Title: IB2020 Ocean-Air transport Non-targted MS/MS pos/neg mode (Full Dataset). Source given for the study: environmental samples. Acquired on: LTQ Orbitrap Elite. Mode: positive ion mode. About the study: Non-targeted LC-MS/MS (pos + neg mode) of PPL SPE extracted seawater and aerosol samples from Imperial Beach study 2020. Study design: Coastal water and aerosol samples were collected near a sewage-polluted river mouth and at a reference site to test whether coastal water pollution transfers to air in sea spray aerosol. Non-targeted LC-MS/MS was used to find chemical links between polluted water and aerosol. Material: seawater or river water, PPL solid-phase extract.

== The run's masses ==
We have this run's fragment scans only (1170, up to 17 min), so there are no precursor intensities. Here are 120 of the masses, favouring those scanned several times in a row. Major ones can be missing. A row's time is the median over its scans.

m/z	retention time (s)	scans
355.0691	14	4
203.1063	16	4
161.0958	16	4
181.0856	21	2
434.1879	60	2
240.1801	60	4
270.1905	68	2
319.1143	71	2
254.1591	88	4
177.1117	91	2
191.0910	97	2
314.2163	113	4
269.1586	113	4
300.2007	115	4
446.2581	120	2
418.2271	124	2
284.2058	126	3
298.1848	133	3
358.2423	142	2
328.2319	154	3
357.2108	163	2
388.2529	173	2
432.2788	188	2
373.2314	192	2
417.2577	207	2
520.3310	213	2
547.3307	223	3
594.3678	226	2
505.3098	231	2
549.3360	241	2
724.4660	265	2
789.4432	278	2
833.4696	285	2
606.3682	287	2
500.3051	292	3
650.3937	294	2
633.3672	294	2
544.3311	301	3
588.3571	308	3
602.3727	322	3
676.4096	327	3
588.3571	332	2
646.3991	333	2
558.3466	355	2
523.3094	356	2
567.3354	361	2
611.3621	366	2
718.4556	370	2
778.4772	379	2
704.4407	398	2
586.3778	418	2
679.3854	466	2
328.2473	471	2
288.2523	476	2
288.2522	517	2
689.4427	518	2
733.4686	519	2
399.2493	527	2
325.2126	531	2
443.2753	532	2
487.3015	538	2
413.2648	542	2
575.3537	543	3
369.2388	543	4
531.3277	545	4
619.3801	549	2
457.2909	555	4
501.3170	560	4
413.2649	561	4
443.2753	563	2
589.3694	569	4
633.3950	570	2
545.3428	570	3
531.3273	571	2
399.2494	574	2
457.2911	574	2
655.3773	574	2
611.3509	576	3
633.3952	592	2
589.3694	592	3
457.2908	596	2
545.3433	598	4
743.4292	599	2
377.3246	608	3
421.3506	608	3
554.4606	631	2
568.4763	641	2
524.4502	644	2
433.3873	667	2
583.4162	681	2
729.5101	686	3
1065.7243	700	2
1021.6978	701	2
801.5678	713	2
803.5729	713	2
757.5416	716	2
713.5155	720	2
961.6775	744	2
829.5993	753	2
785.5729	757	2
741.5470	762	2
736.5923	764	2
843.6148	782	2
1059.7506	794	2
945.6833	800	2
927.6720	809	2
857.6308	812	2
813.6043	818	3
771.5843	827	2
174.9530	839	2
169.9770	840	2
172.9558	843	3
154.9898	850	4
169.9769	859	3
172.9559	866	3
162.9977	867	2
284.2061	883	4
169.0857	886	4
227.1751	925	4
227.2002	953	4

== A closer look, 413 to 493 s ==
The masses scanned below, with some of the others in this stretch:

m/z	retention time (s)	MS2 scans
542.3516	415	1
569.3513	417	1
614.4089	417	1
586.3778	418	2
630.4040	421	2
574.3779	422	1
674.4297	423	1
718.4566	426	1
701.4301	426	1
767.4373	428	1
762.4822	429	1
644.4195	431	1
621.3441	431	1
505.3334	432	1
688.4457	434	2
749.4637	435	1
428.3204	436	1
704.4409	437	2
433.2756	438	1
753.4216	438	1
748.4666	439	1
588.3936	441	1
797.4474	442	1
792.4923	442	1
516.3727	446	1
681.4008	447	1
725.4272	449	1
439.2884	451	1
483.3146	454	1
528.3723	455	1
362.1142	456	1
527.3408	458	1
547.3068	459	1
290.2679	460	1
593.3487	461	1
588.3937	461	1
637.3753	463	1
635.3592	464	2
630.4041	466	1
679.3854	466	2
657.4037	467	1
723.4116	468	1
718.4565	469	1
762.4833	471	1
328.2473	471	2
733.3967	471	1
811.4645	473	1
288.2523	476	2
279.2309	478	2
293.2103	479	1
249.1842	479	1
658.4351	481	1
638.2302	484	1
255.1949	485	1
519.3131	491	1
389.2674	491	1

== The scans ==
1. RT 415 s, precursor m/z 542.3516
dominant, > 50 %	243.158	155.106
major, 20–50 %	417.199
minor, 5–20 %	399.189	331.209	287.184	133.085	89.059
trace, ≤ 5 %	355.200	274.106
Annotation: C25H52NO11+; most likely C25H48O11 as [M+NH4]+. No structure assigned. A better scan would help confirm this.
Assigned peaks:
89.059 C4H9O2+
133.085 C6H13O3+
155.106 C9H15O2+
243.158 C13H23O4+
274.106 C15H16NO4+
287.184 C15H27O5+
Possible structures for C25H48O11 [M+NH4]+ (probability):
O=C(O)CCCCCCCCCC(=O)OCCOCCOCCOCCOCCOCCOCCO (in silico): 15%
other: 85%

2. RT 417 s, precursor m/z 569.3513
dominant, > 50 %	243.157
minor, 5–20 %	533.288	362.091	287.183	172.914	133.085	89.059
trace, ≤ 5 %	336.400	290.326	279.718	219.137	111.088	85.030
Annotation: Ion formula C27H53O12+; adduct and structure open. Another ion of the same compound would help confirm this.
Assigned peaks:
89.059 C4H9O2+
133.085 C6H13O3+
219.137 C14H19O2+
243.157 C13H23O4+
287.183 C15H27O5+

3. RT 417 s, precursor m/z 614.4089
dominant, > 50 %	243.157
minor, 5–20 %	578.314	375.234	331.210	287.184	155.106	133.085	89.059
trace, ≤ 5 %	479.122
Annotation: C29H60NO12+; most likely C29H56O12 as [M+NH4]+. No structure assigned.
Assigned peaks:
89.059 C4H9O2+
133.085 C6H13O3+
155.106 C9H15O2+
243.157 C13H23O4+
287.184 C15H27O5+

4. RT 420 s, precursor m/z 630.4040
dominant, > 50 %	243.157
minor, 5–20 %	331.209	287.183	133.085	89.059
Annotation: C29H60NO13+; most likely C29H56O13 as [M+NH4]+. No structure assigned.
Assigned peaks:
89.059 C4H9O2+
133.085 C6H13O3+
243.157 C13H23O4+
287.183 C15H27O5+
331.209 C17H31O6+
Possible structures for C29H56O13 [M+NH4]+ (probability):
O=C(O)CCCCCCCCCC(=O)OCCOCCOCCOCCOCCOCCOCCOCCOCCO (in silico): 9%
O=C(CCCCCCCCCC(=O)OCCOCCOCCOCCOCCO)OCCOCCOCCOCCO (in silico): 3%
other: 88%

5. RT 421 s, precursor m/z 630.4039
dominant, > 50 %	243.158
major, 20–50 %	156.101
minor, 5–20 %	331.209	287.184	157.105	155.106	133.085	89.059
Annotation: Ion formula C29H60NO13+; adduct and structure open.
Assigned peaks:
89.059 C4H9O2+
133.085 C6H13O3+
155.106 C9H15O2+
156.101 C8H14NO2+
243.158 C13H23O4+
287.184 C15H27O5+
331.209 C17H31O6+

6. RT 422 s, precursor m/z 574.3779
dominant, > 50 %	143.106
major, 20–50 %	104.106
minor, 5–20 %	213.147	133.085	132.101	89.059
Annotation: Ion formula C26H56NO12+; adduct and structure open. Class: Fatty Acyls.
Assigned peaks:
89.059 C4H9O2+
133.085 C6H13O3+
143.106 C8H15O2+
213.147 C12H21O3+

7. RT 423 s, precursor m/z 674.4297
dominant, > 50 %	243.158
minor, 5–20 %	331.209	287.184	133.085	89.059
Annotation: C31H64NO14+; most likely C31H60O14 as [M+NH4]+. No structure assigned.
Assigned peaks:
89.059 C4H9O2+
133.085 C6H13O3+
243.158 C13H23O4+
287.184 C15H27O5+
331.209 C17H31O6+
Possible structures for C31H60O14 [M+NH4]+ (probability):
O=C(O)CCCCCCCCCC(=O)OCCOCCOCCOCCOCCOCCOCCOCCOCCOCCO (in silico): 9%
O=C(CCCCCCCCCC(=O)OCCOCCOCCOCCOCCOCCO)OCCOCCOCCOCCO (in silico): 3%
other: 88%

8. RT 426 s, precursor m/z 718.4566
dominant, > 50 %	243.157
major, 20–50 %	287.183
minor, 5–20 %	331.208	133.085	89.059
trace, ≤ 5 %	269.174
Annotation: C33H68NO15+; most likely C33H64O15 as [M+NH4]+. No structure assigned.
Assigned peaks:
89.059 C4H9O2+
133.085 C6H13O3+
243.157 C13H23O4+
269.174 C15H25O4+
287.183 C15H27O5+
331.208 C17H31O6+

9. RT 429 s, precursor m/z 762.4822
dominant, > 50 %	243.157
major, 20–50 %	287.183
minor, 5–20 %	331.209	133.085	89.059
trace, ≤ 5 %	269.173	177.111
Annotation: C35H72NO16+; most likely C35H68O16 as [M+NH4]+. No structure assigned.
Assigned peaks:
89.059 C4H9O2+
133.085 C6H13O3+
177.111 C8H17O4+
243.157 C13H23O4+
269.173 C15H25O4+
287.183 C15H27O5+
331.209 C17H31O6+
Possible structures for C35H68O16 [M+NH4]+ (probability):
O=C(O)CCCCCCCCCC(=O)OCCOCCOCCOCCOCCOCCOCCOCCOCCOCCOCCOCCO (in silico): 19%
other: 81%

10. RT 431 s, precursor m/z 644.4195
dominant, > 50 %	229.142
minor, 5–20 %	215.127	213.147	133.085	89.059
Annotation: C30H62NO13+; most likely C30H58O13 as [M+NH4]+. No structure assigned.
Assigned peaks:
89.059 C4H9O2+
133.085 C6H13O3+
213.147 C12H21O3+
215.127 C11H19O4+
229.142 C12H21O4+

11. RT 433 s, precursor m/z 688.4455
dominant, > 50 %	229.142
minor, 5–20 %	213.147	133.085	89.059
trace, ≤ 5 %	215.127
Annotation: C32H66NO14+; most likely C32H62O14 as [M+NH4]+. No structure assigned.
Assigned peaks:
89.059 C4H9O2+
133.085 C6H13O3+
213.147 C12H21O3+
215.127 C11H19O4+
229.142 C12H21O4+

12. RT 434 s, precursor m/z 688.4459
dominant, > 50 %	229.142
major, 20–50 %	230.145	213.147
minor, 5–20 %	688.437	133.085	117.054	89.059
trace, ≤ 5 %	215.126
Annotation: C32H66NO14+; most likely C32H62O14 as [M+NH4]+. No structure assigned.
Assigned peaks:
89.059 C4H9O2+
117.054 C5H9O3+
133.085 C6H13O3+
213.147 C12H21O3+
215.126 C11H19O4+
229.142 C12H21O4+
688.437 precursor

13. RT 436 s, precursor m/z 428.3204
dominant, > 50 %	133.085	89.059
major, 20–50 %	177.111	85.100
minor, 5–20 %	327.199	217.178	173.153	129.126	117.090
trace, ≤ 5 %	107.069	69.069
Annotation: C20H46NO8+; most likely C20H42O8 as [M+NH4]+. No structure assigned. Class: Organooxygen compounds.
Assigned peaks:
69.069 C5H9+
85.100 C6H13+
89.059 C4H9O2+
107.069 C4H11O3+
117.090 C6H13O2+
129.126 C8H17O+
133.085 C6H13O3+
173.153 C10H21O2+
177.111 C8H17O4+
217.178 C12H25O3+
327.199 C14H31O8+
Possible structures for C20H42O8 [M+NH4]+ (probability):
CCCCCCOCCOCCOCCOCCOCCOCCOCCO: 47%
CCC(C)CCOCCOCCOCCOCCOCCOCCOCCO: 12%
other: 41%

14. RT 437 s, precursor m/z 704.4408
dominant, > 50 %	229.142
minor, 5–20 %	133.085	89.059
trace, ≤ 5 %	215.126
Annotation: C32H66NO15+; most likely C32H62O15 as [M+NH4]+. No structure assigned. Class: Fatty Acyls.
Assigned peaks:
89.059 C4H9O2+
133.085 C6H13O3+
215.126 C11H19O4+
229.142 C12H21O4+
Possible structures for C32H62O15 [M+NH4]+ (probability):
COC(=O)CCCCCCCC(=O)OCCOCCOCCOCCOCCOCCOCCOCCOCCOCCOCCO (in silico): 16%
other: 84%

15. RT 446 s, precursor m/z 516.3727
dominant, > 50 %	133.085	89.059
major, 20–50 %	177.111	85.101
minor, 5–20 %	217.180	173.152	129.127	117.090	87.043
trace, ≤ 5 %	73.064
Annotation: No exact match. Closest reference: Polidocanol, CCCCCCCCCCCCOCCOCCOCCOCCOCCOCCOCCOCCOCCO ([M+NH4]+ 600.4681), shifted by -84.0939 (-C6H12). 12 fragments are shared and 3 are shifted. So [M+NH4]+ of C24H50O10. Probably C6H12 fewer (shorter chain); the site is not known. The scaffold is a hypothesis.
Assigned peaks:
73.064 C4H9O+
85.101 C6H13+
87.043 C4H7O2+
89.059 C4H9O2+
117.090 C6H13O2+
129.127 C8H17O+
133.085 C6H13O3+
173.152 C10H21O2+
177.111 C8H17O4+

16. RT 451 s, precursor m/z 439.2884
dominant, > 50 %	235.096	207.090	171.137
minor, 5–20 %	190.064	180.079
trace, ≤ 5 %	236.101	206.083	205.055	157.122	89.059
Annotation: Ion formula C21H43O9+; adduct and structure open. A better scan would help confirm this.

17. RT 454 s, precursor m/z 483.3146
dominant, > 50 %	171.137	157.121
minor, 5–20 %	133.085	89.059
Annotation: Best ion formula, uncertain: C23H47O10+. Class: Glycerolipids.
Assigned peaks:
89.059 C4H9O2+
133.085 C6H13O3+
157.121 C9H17O2+
171.137 C10H19O2+

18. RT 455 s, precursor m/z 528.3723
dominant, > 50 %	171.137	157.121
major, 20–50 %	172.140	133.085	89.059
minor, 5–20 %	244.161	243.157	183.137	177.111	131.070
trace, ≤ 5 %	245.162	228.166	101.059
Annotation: Best ion formula, uncertain: C25H54NO10+. The call may need more than this one scan.
Assigned peaks:
89.059 C4H9O2+
101.059 C5H9O2+
131.070 C6H11O3+
133.085 C6H13O3+
157.121 C9H17O2+
171.137 C10H19O2+
177.111 C8H17O4+
183.137 C11H19O2+
243.157 C13H23O4+

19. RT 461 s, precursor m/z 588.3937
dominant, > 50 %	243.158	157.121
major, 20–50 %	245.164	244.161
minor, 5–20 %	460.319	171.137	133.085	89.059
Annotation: C27H58NO12+; most likely C27H54O12 as [M+NH4]+. No structure assigned.
Assigned peaks:
89.059 C4H9O2+
133.085 C6H13O3+
157.121 C9H17O2+
171.137 C10H19O2+
243.158 C13H23O4+
Possible structures for C27H54O12 [M+NH4]+ (probability):
CCCCCCC(=O)OCCOCCOCCOCCOCCOCCOCCOCCOCCOCCO: 50%
other: 50%

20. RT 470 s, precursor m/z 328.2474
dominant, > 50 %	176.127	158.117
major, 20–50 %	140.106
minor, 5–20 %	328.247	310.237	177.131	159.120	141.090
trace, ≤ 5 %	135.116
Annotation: [M+H]+ of C18H33NO4; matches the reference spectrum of CC(C)CC1NC(=O)CCCCCCCC(C)OC(=O)CC1O.
Assigned peaks:
135.116 C10H15+
140.106 C8H14NO+
158.117 C8H16NO2+
176.127 C8H18NO3+
328.247 precursor

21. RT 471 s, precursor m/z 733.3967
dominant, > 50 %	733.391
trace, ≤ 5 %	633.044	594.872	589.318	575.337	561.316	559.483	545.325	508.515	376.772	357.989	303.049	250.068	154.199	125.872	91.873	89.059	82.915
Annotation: Best ion formula, uncertain: C34H62NaO15+. Another ion of the same compound would help confirm this.

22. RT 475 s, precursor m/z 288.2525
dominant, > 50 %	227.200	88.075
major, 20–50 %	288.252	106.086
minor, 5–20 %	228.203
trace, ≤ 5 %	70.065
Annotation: Lauryl diethanolamide, CCCCCCCCCCCC(=O)N(CCO)CCO or a close isomer (C16H33NO3, [M+H]+). Class: Fatty Acyls.
Assigned peaks:
70.065 C4H8N+
88.075 C4H10NO+
106.086 C4H12NO2+
227.200 C14H27O2+
288.252 precursor
Possible structures for C16H33NO3 [M+H]+ (probability):
Lauryl diethanolamide, CCCCCCCCCCCC(=O)N(CCO)CCO: 15%
other: 85%

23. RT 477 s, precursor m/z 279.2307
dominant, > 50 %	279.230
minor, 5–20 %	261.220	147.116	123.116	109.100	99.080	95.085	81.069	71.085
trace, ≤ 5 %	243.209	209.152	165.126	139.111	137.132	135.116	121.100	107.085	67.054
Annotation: Ion formula C18H31O2+; adduct and structure open. Class: Fatty Acyls.
Assigned peaks:
67.054 C5H7+
71.085 C5H11+
81.069 C6H9+
95.085 C7H11+
99.080 C6H11O+
107.085 C8H11+
109.100 C8H13+
121.100 C9H13+
123.116 C9H15+
135.116 C10H15+
137.132 C10H17+
139.111 C9H15O+
147.116 C11H15+
165.126 C11H17O+
209.152 C13H21O2+
243.209 C18H27+
261.220 C18H29O+
279.230 precursor

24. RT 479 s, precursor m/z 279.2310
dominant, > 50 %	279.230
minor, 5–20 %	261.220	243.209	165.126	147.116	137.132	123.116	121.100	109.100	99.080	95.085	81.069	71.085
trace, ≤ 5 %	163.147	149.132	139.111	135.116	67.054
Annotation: Ion formula C18H31O2+; adduct and structure open. Class: Fatty Acyls.
Assigned peaks:
67.054 C5H7+
71.085 C5H11+
81.069 C6H9+
95.085 C7H11+
99.080 C6H11O+
109.100 C8H13+
121.100 C9H13+
123.116 C9H15+
135.116 C10H15+
137.132 C10H17+
139.111 C9H15O+
147.116 C11H15+
149.132 C11H17+
163.147 C12H19+
165.126 C11H17O+
243.209 C18H27+
261.220 C18H29O+
279.230 precursor

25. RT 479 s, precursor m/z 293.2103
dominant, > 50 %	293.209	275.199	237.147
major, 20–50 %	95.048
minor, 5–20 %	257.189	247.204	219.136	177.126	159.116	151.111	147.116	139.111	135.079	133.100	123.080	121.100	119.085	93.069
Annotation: Ion formula C18H29O3+; adduct and structure open.
Assigned peaks:
93.069 C7H9+
95.048 C6H7O+
119.085 C9H11+
121.100 C9H13+
123.080 C8H11O+
133.100 C10H13+
135.079 C9H11O+
139.111 C9H15O+
147.116 C11H15+
151.111 C10H15O+
159.116 C12H15+
177.126 C12H17O+
219.136 C14H19O2+
237.147 C14H21O3+
247.204 C17H27O+
257.189 C18H25O+
275.199 C18H27O2+
293.209 precursor
Possible structures for C18H28O3 [M+H]+ (probability):
8-[3-oxo-2-[(E)-pent-2-enyl]cyclopenten-1-yl]octanoic acid, CCC=CCC1=C(CCCCCCCC(=O)O)CCC1=O: 22%
11-[3-[(Z)-pent-2-enyl]oxiren-2-yl]undec-9-enoic acid, CCC=CCC1=C(CC=CCCCCCCCC(=O)O)O1: 4%
10-OPDA, CCC=CCC1C=CC(=O)C1CCCCCCCC(=O)O: 3%
other: 71%

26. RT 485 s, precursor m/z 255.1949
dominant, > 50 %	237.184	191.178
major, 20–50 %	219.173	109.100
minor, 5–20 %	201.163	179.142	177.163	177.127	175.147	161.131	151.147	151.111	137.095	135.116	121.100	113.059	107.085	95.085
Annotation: Ion formula C15H27O3+; adduct and structure open.
Assigned peaks:
95.085 C7H11+
107.085 C8H11+
109.100 C8H13+
113.059 C6H9O2+
121.100 C9H13+
135.116 C10H15+
137.095 C9H13O+
151.111 C10H15O+
151.147 C11H19+
161.131 C12H17+
175.147 C13H19+
177.127 C12H17O+
177.163 C13H21+
179.142 C12H19O+
191.178 C14H23+
201.163 C15H21+
219.173 C15H23O+
237.184 C15H25O2+

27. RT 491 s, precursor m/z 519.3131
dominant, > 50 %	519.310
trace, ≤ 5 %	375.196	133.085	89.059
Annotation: C24H48NaO10+; most likely C24H48O10 as [M+Na]+. No structure assigned. Another ion of the same compound would help confirm this.
Assigned peaks:
89.059 C4H9O2+
133.085 C6H13O3+
375.196 C16H32NaO8+
519.310 precursor

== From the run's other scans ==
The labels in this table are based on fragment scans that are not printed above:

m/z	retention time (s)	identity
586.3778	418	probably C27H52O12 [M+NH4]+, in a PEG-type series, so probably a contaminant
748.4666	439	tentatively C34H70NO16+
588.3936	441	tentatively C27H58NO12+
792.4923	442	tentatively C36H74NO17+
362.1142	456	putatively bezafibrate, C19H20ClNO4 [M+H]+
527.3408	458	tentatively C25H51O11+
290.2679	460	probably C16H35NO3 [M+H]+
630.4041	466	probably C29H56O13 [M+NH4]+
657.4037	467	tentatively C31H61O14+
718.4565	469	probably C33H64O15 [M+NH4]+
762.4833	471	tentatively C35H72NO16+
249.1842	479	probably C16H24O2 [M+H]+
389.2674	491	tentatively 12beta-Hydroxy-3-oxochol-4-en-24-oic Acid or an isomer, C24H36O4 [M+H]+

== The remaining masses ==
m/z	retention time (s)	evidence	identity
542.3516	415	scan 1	probably C25H48O11 [M+NH4]+, in a PEG-type series, so probably a contaminant
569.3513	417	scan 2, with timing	probably [M+H]+ of the molecule that gives 586.3778 (C27H52O12), in a PEG-type series, so probably a contaminant
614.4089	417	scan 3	probably C29H56O12 [M+NH4]+
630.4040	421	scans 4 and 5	probably C29H56O13 [M+NH4]+, in a PEG-type series, so probably a contaminant
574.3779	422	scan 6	C26H56NO12+
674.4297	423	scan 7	probably C31H60O14 [M+NH4]+, in a PEG-type series, so probably a contaminant
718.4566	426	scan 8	probably C33H64O15 [M+NH4]+, in a PEG-type series, so probably a contaminant
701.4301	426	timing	probably [M+H]+ of the molecule that gives 718.4566 (C33H64O15), in a PEG-type series, so probably a contaminant
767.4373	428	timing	probably [M+Na]+ of the molecule that gives 762.4822 (C35H68O16), in a PEG-type series, so probably a contaminant
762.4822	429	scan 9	probably C35H68O16 [M+NH4]+, in a PEG-type series, so probably a contaminant
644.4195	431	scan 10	probably C30H58O13 [M+NH4]+
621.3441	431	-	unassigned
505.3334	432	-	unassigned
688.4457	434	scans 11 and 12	probably C32H62O14 [M+NH4]+
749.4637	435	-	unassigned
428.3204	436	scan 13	probably C20H42O8 [M+NH4]+
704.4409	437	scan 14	probably C32H62O15 [M+NH4]+
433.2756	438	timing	probably [M+Na]+ of the molecule that gives 428.3204 (C20H42O8)
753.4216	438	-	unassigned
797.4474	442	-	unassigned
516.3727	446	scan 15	probably C24H50O10 [M+NH4]+
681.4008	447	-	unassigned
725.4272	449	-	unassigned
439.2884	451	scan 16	probably C21H43O9+
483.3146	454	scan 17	tentatively C23H47O10+
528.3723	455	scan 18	tentatively C25H54NO10+
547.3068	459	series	likely a PEG-type polymer or detergent, one of a series with steps of C2H4O
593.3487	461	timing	probably [M+Na]+ of the molecule that gives 588.3937 (C27H54O12)
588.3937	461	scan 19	probably C27H54O12 [M+NH4]+
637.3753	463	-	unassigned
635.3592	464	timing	probably [M+Na]+ of the molecule that gives 630.4041 (C29H56O13)
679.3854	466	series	likely a PEG-type polymer or detergent, one of a series with steps of C2H4O
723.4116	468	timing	probably [M+Na]+ of the molecule that gives 718.4565 (C33H64O15)
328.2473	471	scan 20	putatively CC(C)CC1NC(=O)CCCCCCCC(C)OC(=O)CC1O, C18H33NO4 [M+H]+
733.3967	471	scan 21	tentatively C34H62NaO15+
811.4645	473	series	likely a PEG-type polymer or detergent, one of a series with steps of C2H4O
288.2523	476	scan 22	Lauryl diethanolamide or an isomer, C16H33NO3 [M+H]+, usually a lab contaminant
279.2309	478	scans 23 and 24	C18H31O2+
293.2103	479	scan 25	C18H29O3+
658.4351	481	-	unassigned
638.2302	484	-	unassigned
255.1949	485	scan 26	C15H27O3+
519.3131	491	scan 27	probably C24H48O10 [M+Na]+

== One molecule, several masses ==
- At 418 s, 2 masses probably come from one molecule, C27H52O12, in a PEG-type series, so probably a contaminant: 586.3778 [M+NH4]+ and 569.3513 [M+H]+.
- At 426 s, 2 masses probably come from one molecule, C33H64O15, in a PEG-type series, so probably a contaminant: 718.4566 [M+NH4]+ and 701.4301 [M+H]+.
- At 429 s, 2 masses probably come from one molecule, C35H68O16, in a PEG-type series, so probably a contaminant: 762.4822 [M+NH4]+ and 767.4373 [M+Na]+.
- At 436 s, 2 masses probably come from one molecule, C20H42O8: 428.3204 [M+NH4]+ and 433.2756 [M+Na]+.
- At 461 s, 2 masses probably come from one molecule, C27H54O12: 588.3937 [M+NH4]+ and 593.3487 [M+Na]+.
- At 466 s, 2 masses probably come from one molecule, C29H56O13: 630.4041 [M+NH4]+ and 635.3592 [M+Na]+.
- At 469 s, 2 masses probably come from one molecule, C33H64O15: 718.4565 [M+NH4]+ and 723.4116 [M+Na]+.